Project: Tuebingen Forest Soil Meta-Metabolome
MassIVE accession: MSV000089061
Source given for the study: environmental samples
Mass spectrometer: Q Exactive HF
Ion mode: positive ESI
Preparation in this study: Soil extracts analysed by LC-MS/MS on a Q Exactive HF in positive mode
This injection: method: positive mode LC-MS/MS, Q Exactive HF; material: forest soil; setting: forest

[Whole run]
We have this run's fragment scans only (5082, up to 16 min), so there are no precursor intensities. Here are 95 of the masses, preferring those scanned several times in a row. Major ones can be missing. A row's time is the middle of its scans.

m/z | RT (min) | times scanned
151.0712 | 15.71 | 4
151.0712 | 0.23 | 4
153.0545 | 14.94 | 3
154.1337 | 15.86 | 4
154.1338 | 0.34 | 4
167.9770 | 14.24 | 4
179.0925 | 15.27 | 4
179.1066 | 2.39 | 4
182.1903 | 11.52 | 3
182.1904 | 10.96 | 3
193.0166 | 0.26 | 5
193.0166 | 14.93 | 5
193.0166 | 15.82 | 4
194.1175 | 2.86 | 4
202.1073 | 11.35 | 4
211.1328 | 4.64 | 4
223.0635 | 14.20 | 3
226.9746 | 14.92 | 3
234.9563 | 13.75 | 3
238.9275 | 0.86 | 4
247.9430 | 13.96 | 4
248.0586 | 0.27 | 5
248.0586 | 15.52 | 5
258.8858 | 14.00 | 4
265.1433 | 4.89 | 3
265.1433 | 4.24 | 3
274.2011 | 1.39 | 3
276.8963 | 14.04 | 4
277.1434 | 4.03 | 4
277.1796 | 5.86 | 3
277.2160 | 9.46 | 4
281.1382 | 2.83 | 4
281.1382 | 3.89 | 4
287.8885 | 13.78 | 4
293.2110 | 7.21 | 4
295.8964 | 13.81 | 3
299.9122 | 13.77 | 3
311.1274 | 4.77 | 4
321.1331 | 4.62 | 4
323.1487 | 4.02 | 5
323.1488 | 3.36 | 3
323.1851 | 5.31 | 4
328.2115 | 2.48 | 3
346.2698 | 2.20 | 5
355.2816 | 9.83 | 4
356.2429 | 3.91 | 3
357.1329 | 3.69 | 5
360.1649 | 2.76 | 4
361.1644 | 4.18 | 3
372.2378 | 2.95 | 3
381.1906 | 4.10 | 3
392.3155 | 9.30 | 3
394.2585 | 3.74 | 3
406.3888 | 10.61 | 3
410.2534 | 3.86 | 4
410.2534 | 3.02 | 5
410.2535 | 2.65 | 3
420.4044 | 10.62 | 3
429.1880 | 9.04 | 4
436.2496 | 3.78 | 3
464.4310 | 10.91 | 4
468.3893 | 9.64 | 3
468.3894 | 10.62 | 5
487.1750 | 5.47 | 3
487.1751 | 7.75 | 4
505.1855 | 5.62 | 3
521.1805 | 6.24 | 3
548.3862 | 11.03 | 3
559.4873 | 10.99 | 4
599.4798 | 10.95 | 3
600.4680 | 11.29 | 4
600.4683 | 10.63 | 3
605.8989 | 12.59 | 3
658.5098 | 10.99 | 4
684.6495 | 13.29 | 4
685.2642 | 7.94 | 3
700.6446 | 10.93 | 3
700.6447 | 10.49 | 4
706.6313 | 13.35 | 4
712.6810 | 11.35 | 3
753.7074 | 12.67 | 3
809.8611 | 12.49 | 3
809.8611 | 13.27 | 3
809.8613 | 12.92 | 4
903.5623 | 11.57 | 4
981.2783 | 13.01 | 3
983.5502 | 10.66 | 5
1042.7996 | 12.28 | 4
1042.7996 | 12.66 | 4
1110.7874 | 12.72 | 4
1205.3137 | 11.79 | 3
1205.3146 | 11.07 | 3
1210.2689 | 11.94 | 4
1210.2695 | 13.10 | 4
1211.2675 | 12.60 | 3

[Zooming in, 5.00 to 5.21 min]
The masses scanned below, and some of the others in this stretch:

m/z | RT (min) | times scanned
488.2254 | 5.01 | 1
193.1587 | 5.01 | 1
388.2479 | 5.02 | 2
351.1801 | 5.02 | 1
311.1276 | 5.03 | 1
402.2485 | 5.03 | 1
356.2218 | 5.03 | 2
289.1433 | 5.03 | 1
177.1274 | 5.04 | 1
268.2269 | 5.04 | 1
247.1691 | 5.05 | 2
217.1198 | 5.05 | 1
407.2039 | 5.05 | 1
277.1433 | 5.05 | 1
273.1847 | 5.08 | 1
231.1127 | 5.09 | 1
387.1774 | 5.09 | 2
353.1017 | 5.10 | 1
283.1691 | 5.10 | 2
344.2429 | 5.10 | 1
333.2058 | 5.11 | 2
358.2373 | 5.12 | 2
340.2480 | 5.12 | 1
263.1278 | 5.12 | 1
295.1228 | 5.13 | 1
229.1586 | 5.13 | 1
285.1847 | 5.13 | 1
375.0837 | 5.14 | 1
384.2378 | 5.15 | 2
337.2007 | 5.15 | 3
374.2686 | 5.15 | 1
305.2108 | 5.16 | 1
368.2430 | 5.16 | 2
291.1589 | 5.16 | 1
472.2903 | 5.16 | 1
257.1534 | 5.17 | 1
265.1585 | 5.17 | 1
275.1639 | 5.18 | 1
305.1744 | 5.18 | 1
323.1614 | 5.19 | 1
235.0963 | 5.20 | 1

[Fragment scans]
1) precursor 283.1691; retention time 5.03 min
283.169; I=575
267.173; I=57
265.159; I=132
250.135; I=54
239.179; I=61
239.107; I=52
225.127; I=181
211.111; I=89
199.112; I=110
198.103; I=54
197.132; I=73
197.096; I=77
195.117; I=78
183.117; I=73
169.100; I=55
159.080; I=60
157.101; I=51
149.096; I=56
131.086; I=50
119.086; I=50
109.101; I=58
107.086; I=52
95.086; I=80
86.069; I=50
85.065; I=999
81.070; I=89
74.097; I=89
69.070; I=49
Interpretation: Ion formula C19H23O2+; adduct and structure open. Estimated probability 1.00.
Fragment ions: m/z 69.070 C5H9+; m/z 81.070 C6H9+; m/z 85.065 C5H9O+; m/z 95.086 C7H11+; m/z 107.086 C8H11+; m/z 109.101 C8H13+; m/z 119.086 C9H11+; m/z 157.101 C12H13+; m/z 159.080 C11H11O+; m/z 183.117 C14H15+; m/z 195.117 C15H15+; m/z 197.096 C14H13O+; m/z 199.112 C14H15O+; m/z 211.111 C15H15O+; m/z 225.127 C16H17O+; m/z 239.107 C16H15O2+; m/z 239.179 C18H23+; m/z 265.159 C19H21O+; m/z 283.169 C19H23O2+ precursor

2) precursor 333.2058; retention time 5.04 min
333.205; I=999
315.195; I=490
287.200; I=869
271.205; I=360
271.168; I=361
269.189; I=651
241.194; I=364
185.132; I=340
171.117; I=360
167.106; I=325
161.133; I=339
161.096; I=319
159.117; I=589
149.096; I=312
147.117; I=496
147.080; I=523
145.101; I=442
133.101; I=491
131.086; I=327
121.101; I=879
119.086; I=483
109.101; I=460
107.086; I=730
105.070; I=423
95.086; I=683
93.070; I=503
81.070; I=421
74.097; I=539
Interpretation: Ion formula C20H29O4+; adduct and structure open. Estimated probability 1.00.
Fragment ions: m/z 81.070 C6H9+; m/z 93.070 C7H9+; m/z 95.086 C7H11+; m/z 105.070 C8H9+; m/z 107.086 C8H11+; m/z 109.101 C8H13+; m/z 119.086 C9H11+; m/z 161.096 C11H13O+; m/z 161.133 C12H17+; m/z 167.106 C10H15O2+; m/z 171.117 C13H15+; m/z 185.132 C14H17+; m/z 333.205 C20H29O4+ precursor

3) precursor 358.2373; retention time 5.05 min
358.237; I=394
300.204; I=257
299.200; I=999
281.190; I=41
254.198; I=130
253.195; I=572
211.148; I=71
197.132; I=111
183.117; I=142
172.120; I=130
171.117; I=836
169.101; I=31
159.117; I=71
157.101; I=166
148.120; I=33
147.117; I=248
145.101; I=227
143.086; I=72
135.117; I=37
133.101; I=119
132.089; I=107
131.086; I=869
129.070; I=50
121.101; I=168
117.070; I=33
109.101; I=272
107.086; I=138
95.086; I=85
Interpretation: Ion formula C22H32NO3+; adduct and structure open. Estimated probability 0.99.
Fragment ions: m/z 95.086 C7H11+; m/z 107.086 C8H11+; m/z 109.101 C8H13+; m/z 129.070 C10H9+; m/z 143.086 C11H11+; m/z 157.101 C12H13+; m/z 171.117 C13H15+; m/z 183.117 C14H15+; m/z 197.132 C15H17+; m/z 211.148 C16H19+; m/z 253.195 C19H25+; m/z 281.190 C20H25O+; m/z 299.200 C20H27O2+; m/z 358.237 C22H32NO3+ precursor

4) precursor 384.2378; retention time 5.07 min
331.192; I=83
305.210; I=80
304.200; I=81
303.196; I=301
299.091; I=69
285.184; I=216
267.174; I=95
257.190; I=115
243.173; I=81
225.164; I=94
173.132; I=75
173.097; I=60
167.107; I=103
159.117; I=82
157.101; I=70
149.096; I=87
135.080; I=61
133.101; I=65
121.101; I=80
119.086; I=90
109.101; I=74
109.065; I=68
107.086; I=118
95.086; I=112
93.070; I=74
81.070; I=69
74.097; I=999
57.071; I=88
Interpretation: Ion formula C20H34NO6+; adduct and structure open. Estimated probability 1.00.
Fragment ions: m/z 57.071 C4H9+; m/z 81.070 C6H9+; m/z 93.070 C7H9+; m/z 95.086 C7H11+; m/z 107.086 C8H11+; m/z 109.065 C7H9O+; m/z 109.101 C8H13+; m/z 119.086 C9H11+; m/z 135.080 C9H11O+; m/z 157.101 C12H13+; m/z 167.107 C10H15O2+; m/z 173.097 C12H13O+; m/z 173.132 C13H17+; m/z 225.164 C17H21+; m/z 257.190 C18H25O+; m/z 267.174 C19H23O+; m/z 303.196 C19H27O3+

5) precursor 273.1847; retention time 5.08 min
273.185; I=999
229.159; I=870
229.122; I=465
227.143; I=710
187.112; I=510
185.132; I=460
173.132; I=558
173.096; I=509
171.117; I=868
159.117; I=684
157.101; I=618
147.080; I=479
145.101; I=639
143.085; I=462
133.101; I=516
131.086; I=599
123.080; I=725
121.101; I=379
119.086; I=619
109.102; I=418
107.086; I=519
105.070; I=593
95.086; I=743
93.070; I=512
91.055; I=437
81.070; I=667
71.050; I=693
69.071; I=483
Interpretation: Ion formula C18H25O2+; adduct and structure open. Estimated probability 0.98.
Fragment ions: m/z 69.071 C5H9+; m/z 71.050 C4H7O+; m/z 81.070 C6H9+; m/z 91.055 C7H7+; m/z 93.070 C7H9+; m/z 95.086 C7H11+; m/z 105.070 C8H9+; m/z 107.086 C8H11+; m/z 109.102 C8H13+; m/z 119.086 C9H11+; m/z 123.080 C8H11O+; m/z 143.085 C11H11+; m/z 157.101 C12H13+; m/z 171.117 C13H15+; m/z 173.096 C12H13O+; m/z 173.132 C13H17+; m/z 185.132 C14H17+; m/z 187.112 C13H15O+; m/z 227.143 C16H19O+; m/z 229.122 C15H17O2+; m/z 229.159 C16H21O+; m/z 273.185 C18H25O2+ precursor

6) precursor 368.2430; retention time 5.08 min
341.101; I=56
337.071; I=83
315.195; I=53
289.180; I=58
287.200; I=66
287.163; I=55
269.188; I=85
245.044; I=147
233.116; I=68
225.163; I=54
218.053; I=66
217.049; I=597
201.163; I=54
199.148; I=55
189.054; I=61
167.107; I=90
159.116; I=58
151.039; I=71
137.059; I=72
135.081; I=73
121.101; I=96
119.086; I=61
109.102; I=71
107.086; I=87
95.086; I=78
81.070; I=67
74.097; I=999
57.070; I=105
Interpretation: Ion formula C20H34NO5+; adduct and structure open. Estimated probability 0.99.
Fragment ions: m/z 57.070 C4H9+; m/z 81.070 C6H9+; m/z 95.086 C7H11+; m/z 107.086 C8H11+; m/z 109.102 C8H13+; m/z 119.086 C9H11+; m/z 135.081 C9H11O+; m/z 137.059 C8H9O2+; m/z 151.039 C8H7O3+; m/z 167.107 C10H15O2+; m/z 189.054 C11H9O3+; m/z 199.148 C15H19+; m/z 201.163 C15H21+; m/z 225.163 C17H21+; m/z 287.200 C19H27O2+; m/z 289.180 C18H25O3+

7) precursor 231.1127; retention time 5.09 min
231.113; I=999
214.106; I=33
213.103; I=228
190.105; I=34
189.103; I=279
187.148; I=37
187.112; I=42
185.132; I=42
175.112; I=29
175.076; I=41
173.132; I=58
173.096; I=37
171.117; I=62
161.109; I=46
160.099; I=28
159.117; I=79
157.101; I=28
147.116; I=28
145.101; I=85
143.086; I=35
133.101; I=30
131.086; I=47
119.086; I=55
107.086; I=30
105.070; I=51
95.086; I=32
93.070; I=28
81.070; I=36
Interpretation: C13H15N2O2+; most likely C13H14N2O2 as [M+H]+. No structure assigned. Estimated probability 0.96.
Fragment ions: m/z 81.070 C6H9+; m/z 93.070 C7H9+; m/z 95.086 C7H11+; m/z 105.070 C8H9+; m/z 107.086 C8H11+; m/z 119.086 C9H11+; m/z 143.086 C11H11+; m/z 157.101 C12H13+; m/z 160.099 C10H12N2+•; m/z 173.096 C12H13O+; m/z 175.076 C11H11O2+; m/z 175.112 C12H15O+; m/z 189.103 C11H13N2O+; m/z 213.103 C13H13N2O+; m/z 231.113 C13H15N2O2+ precursor

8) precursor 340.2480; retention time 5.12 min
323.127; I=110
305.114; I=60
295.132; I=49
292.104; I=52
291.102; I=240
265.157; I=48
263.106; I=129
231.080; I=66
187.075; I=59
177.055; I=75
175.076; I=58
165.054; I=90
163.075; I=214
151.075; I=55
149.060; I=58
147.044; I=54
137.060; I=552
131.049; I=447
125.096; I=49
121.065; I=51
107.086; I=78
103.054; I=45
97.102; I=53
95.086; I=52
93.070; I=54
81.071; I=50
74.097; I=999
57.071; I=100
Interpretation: Ion formula C19H34NO4+; adduct and structure open. Estimated probability 1.00.
Fragment ions: m/z 57.071 C4H9+; m/z 81.071 C6H9+; m/z 93.070 C7H9+; m/z 95.086 C7H11+; m/z 97.102 C7H13+; m/z 103.054 C8H7+; m/z 107.086 C8H11+; m/z 121.065 C8H9O+; m/z 125.096 C8H13O+; m/z 131.049 C9H7O+; m/z 137.060 C8H9O2+; m/z 147.044 C9H7O2+; m/z 149.060 C9H9O2+; m/z 151.075 C9H11O2+; m/z 163.075 C10H11O2+; m/z 165.054 C9H9O3+; m/z 175.076 C11H11O2+; m/z 177.055 C10H9O3+; m/z 187.075 C12H11O2+

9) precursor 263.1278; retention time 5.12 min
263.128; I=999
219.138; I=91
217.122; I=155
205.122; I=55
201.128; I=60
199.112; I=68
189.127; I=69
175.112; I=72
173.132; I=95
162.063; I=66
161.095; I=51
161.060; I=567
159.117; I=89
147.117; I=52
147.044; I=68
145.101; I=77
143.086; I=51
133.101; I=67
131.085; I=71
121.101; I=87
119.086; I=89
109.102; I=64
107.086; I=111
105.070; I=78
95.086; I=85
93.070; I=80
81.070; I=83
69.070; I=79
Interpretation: C15H19O4+; most likely C15H18O4 as [M+H]+. No structure assigned. Estimated probability 0.93.
Fragment ions: m/z 69.070 C5H9+; m/z 81.070 C6H9+; m/z 93.070 C7H9+; m/z 95.086 C7H11+; m/z 105.070 C8H9+; m/z 107.086 C8H11+; m/z 109.102 C8H13+; m/z 119.086 C9H11+; m/z 143.086 C11H11+; m/z 147.044 C9H7O2+; m/z 161.060 C10H9O2+; m/z 173.132 C13H17+; m/z 175.112 C12H15O+; m/z 199.112 C14H15O+; m/z 201.128 C14H17O+; m/z 205.122 C13H17O2+; m/z 217.122 C14H17O2+; m/z 219.138 C14H19O2+; m/z 263.128 C15H19O4+ precursor

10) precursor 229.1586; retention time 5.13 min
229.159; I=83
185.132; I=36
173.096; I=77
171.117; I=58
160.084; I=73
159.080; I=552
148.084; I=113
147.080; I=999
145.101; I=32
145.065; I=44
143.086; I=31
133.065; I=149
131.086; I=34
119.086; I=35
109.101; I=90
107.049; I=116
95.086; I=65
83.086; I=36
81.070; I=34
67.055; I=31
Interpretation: Ion formula C16H21O+; adduct and structure open. Estimated probability 0.99.
Fragment ions: m/z 95.086 C7H11+; m/z 107.049 C7H7O+; m/z 109.101 C8H13+; m/z 133.065 C9H9O+; m/z 145.065 C10H9O+; m/z 159.080 C11H11O+; m/z 171.117 C13H15+; m/z 173.096 C12H13O+; m/z 229.159 C16H21O+ precursor

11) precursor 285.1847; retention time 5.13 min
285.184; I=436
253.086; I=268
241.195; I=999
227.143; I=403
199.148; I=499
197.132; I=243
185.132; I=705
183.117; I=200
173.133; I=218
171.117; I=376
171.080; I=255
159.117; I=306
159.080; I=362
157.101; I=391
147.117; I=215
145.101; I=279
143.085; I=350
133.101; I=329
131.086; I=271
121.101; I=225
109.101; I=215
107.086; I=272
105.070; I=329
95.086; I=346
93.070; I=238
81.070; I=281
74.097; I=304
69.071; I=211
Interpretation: Ion formula C19H25O2+; adduct and structure open. Estimated probability 1.00.
Fragment ions: m/z 69.071 C5H9+; m/z 81.070 C6H9+; m/z 93.070 C7H9+; m/z 95.086 C7H11+; m/z 105.070 C8H9+; m/z 107.086 C8H11+; m/z 109.101 C8H13+; m/z 143.085 C11H11+; m/z 157.101 C12H13+; m/z 159.080 C11H11O+; m/z 171.080 C12H11O+; m/z 171.117 C13H15+; m/z 173.133 C13H17+; m/z 183.117 C14H15+; m/z 185.132 C14H17+; m/z 197.132 C15H17+; m/z 199.148 C15H19+; m/z 227.143 C16H19O+; m/z 241.195 C18H25+; m/z 285.184 C19H25O2+ precursor

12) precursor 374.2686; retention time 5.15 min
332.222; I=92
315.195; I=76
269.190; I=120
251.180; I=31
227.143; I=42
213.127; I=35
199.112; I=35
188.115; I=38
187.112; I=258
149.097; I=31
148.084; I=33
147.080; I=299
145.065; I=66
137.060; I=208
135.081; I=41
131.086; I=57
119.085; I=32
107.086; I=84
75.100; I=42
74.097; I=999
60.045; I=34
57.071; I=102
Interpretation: Tentative composition C23H36NO3+. Estimated probability 0.84.
Fragment ions: m/z 57.071 C4H9+; m/z 74.097 C4H12N+; m/z 107.086 C8H11+; m/z 135.081 C9H11O+; m/z 137.060 C8H9O2+; m/z 145.065 C10H9O+; m/z 187.112 C13H15O+; m/z 227.143 C16H19O+; m/z 269.190 C19H25O+; m/z 332.222 C20H30NO3+

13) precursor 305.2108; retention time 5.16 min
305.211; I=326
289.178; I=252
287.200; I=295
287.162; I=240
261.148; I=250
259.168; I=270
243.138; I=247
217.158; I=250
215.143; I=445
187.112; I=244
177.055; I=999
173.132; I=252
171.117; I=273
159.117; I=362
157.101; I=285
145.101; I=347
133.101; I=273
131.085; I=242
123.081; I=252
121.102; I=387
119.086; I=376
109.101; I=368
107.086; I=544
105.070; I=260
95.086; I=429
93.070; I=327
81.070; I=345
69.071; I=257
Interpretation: Ion formula C19H29O3+; adduct and structure open. Estimated probability 1.00.
Fragment ions: m/z 69.071 C5H9+; m/z 81.070 C6H9+; m/z 93.070 C7H9+; m/z 95.086 C7H11+; m/z 105.070 C8H9+; m/z 107.086 C8H11+; m/z 109.101 C8H13+; m/z 119.086 C9H11+; m/z 123.081 C8H11O+; m/z 157.101 C12H13+; m/z 171.117 C13H15+; m/z 173.132 C13H17+; m/z 177.055 C10H9O3+; m/z 187.112 C13H15O+; m/z 215.143 C15H19O+; m/z 217.158 C15H21O+; m/z 243.138 C16H19O2+; m/z 261.148 C16H21O3+; m/z 287.200 C19H27O2+; m/z 305.211 C19H29O3+ precursor

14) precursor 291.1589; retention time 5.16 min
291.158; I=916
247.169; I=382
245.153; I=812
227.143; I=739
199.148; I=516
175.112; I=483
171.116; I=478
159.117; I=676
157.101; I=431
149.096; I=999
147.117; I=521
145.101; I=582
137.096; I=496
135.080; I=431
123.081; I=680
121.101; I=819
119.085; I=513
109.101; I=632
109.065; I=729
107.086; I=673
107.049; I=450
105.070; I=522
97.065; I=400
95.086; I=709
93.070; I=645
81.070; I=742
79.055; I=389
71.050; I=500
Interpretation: Ion formula C17H23O4+; adduct and structure open. Estimated probability 0.99.
Fragment ions: m/z 71.050 C4H7O+; m/z 79.055 C6H7+; m/z 81.070 C6H9+; m/z 93.070 C7H9+; m/z 95.086 C7H11+; m/z 97.065 C6H9O+; m/z 105.070 C8H9+; m/z 107.049 C7H7O+; m/z 107.086 C8H11+; m/z 109.065 C7H9O+; m/z 109.101 C8H13+; m/z 119.085 C9H11+; m/z 123.081 C8H11O+; m/z 135.080 C9H11O+; m/z 137.096 C9H13O+; m/z 157.101 C12H13+; m/z 171.116 C13H15+; m/z 175.112 C12H15O+; m/z 199.148 C15H19+; m/z 227.143 C16H19O+; m/z 291.158 C17H23O4+ precursor

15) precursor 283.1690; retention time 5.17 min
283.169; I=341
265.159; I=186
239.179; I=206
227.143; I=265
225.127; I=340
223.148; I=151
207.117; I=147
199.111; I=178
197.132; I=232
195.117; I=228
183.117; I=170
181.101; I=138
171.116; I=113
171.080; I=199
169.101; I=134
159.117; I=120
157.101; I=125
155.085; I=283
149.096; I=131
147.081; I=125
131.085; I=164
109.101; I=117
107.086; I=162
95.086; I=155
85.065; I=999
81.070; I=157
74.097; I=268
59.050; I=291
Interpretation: Ion formula C19H23O2+; adduct and structure open. Estimated probability 1.00.
Fragment ions: m/z 59.050 C3H7O+; m/z 81.070 C6H9+; m/z 85.065 C5H9O+; m/z 95.086 C7H11+; m/z 107.086 C8H11+; m/z 109.101 C8H13+; m/z 155.085 C12H11+; m/z 157.101 C12H13+; m/z 169.101 C13H13+; m/z 171.080 C12H11O+; m/z 181.101 C14H13+; m/z 183.117 C14H15+; m/z 195.117 C15H15+; m/z 197.132 C15H17+; m/z 199.111 C14H15O+; m/z 207.117 C16H15+; m/z 223.148 C17H19+; m/z 225.127 C16H17O+; m/z 227.143 C16H19O+; m/z 239.179 C18H23+; m/z 265.159 C19H21O+; m/z 283.169 C19H23O2+ precursor

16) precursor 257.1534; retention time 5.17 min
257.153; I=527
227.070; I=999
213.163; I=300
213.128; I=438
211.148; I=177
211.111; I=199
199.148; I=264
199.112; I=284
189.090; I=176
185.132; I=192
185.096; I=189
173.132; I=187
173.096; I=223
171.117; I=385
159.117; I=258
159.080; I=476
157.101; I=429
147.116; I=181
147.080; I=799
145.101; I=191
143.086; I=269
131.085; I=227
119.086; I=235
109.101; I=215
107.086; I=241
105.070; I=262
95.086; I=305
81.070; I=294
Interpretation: Tentative composition C17H21O2+. Estimated probability 0.84.
Fragment ions: m/z 81.070 C6H9+; m/z 95.086 C7H11+; m/z 105.070 C8H9+; m/z 107.086 C8H11+; m/z 109.101 C8H13+; m/z 119.086 C9H11+; m/z 143.086 C11H11+; m/z 157.101 C12H13+; m/z 159.080 C11H11O+; m/z 171.117 C13H15+; m/z 173.096 C12H13O+; m/z 173.132 C13H17+; m/z 185.096 C13H13O+; m/z 185.132 C14H17+; m/z 199.112 C14H15O+; m/z 199.148 C15H19+; m/z 211.111 C15H15O+; m/z 211.148 C16H19+; m/z 213.128 C15H17O+; m/z 213.163 C16H21+; m/z 257.153 C17H21O2+ precursor

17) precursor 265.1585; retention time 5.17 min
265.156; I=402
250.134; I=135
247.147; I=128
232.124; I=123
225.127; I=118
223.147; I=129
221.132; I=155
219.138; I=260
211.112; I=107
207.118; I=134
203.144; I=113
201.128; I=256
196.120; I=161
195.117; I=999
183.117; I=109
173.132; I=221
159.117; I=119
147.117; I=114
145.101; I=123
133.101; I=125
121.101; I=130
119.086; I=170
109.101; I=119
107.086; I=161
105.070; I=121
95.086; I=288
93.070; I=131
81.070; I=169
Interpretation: Ion formula C19H21O+; adduct and structure open. This ion alone may not settle the call. Estimated probability 0.98.
Fragment ions: m/z 81.070 C6H9+; m/z 93.070 C7H9+; m/z 95.086 C7H11+; m/z 105.070 C8H9+; m/z 107.086 C8H11+; m/z 109.101 C8H13+; m/z 119.086 C9H11+; m/z 173.132 C13H17+; m/z 183.117 C14H15+; m/z 195.117 C15H15+; m/z 201.128 C14H17O+; m/z 207.118 C16H15+; m/z 211.112 C15H15O+; m/z 265.156 C19H21O+ precursor

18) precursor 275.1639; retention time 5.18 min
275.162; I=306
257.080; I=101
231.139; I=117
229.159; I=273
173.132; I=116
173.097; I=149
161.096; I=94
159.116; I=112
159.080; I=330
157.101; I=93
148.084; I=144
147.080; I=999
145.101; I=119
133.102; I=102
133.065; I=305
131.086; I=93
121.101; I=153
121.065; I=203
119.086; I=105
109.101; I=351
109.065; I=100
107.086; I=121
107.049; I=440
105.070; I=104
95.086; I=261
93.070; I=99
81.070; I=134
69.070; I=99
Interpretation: Ion formula C17H23O3+; adduct and structure open. Estimated probability 1.00.
Fragment ions: m/z 69.070 C5H9+; m/z 81.070 C6H9+; m/z 93.070 C7H9+; m/z 95.086 C7H11+; m/z 105.070 C8H9+; m/z 107.049 C7H7O+; m/z 107.086 C8H11+; m/z 109.065 C7H9O+; m/z 109.101 C8H13+; m/z 119.086 C9H11+; m/z 121.065 C8H9O+; m/z 133.065 C9H9O+; m/z 157.101 C12H13+; m/z 159.080 C11H11O+; m/z 161.096 C11H13O+; m/z 173.097 C12H13O+; m/z 173.132 C13H17+; m/z 229.159 C16H21O+; m/z 231.139 C15H19O2+; m/z 275.162 C17H23O3+ precursor

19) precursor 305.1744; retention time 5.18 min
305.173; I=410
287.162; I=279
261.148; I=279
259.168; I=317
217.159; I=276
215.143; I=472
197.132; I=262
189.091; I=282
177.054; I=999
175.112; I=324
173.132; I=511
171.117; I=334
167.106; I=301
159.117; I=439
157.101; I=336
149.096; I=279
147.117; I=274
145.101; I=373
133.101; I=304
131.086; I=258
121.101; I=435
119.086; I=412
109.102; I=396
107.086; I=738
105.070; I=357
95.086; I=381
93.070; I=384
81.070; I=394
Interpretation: Ion formula C18H25O4+; adduct and structure open. Estimated probability 1.00.
Fragment ions: m/z 81.070 C6H9+; m/z 93.070 C7H9+; m/z 95.086 C7H11+; m/z 105.070 C8H9+; m/z 107.086 C8H11+; m/z 109.102 C8H13+; m/z 119.086 C9H11+; m/z 157.101 C12H13+; m/z 167.106 C10H15O2+; m/z 171.117 C13H15+; m/z 173.132 C13H17+; m/z 175.112 C12H15O+; m/z 177.054 C10H9O3+; m/z 189.091 C12H13O2+; m/z 197.132 C15H17+; m/z 215.143 C15H19O+; m/z 217.159 C15H21O+; m/z 305.173 C18H25O4+ precursor

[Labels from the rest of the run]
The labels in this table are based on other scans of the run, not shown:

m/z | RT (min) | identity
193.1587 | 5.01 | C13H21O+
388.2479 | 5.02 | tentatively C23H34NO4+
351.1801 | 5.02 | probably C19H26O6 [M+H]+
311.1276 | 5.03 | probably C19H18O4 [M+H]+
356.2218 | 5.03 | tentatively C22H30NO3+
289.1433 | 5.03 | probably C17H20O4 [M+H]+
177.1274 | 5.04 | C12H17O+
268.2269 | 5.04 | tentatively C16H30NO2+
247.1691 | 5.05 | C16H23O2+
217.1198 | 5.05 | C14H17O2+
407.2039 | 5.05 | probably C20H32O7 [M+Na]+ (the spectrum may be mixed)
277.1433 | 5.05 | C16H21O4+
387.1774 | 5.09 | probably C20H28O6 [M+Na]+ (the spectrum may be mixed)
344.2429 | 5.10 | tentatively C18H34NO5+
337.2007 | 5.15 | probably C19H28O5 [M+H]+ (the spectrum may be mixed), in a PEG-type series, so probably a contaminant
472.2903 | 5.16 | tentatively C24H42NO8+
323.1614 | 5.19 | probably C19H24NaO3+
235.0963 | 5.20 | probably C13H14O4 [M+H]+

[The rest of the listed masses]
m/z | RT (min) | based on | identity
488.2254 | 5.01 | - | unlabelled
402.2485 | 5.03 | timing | probably [M+NH4]+ of the molecule that gives 407.2039 (C20H32O7)
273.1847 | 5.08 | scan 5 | C18H25O2+
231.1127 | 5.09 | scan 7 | probably C13H14N2O2 [M+H]+
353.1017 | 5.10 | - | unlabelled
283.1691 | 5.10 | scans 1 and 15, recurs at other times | C19H23O2+ (perhaps background, or a peak's tail)
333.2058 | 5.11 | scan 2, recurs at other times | C20H29O4+ (perhaps background, or a peak's tail)
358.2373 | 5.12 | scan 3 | C22H32NO3+
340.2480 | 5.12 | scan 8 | C19H34NO4+
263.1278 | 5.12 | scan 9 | probably C15H18O4 [M+H]+
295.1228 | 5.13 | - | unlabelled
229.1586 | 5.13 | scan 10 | C16H21O+
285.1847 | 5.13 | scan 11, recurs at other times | C19H25O2+ (perhaps background, or a peak's tail)
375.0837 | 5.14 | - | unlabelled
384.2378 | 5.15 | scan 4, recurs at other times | C20H34NO6+ (perhaps background, or a peak's tail)
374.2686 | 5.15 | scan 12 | tentatively C23H36NO3+
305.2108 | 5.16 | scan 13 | C19H29O3+
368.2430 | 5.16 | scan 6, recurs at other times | C20H34NO5+ (perhaps background, or a peak's tail)
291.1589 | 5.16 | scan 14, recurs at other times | C17H23O4+ (perhaps background, or a peak's tail)
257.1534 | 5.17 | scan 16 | tentatively C17H21O2+
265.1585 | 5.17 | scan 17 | probably C19H21O+
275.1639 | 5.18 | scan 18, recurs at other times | C17H23O3+ (perhaps background, or a peak's tail)
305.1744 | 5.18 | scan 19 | C18H25O4+

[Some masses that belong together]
- At 5.05 min, 2 masses probably come from one molecule, C20H32O7: 407.2039 [M+Na]+ and 402.2485 [M+NH4]+.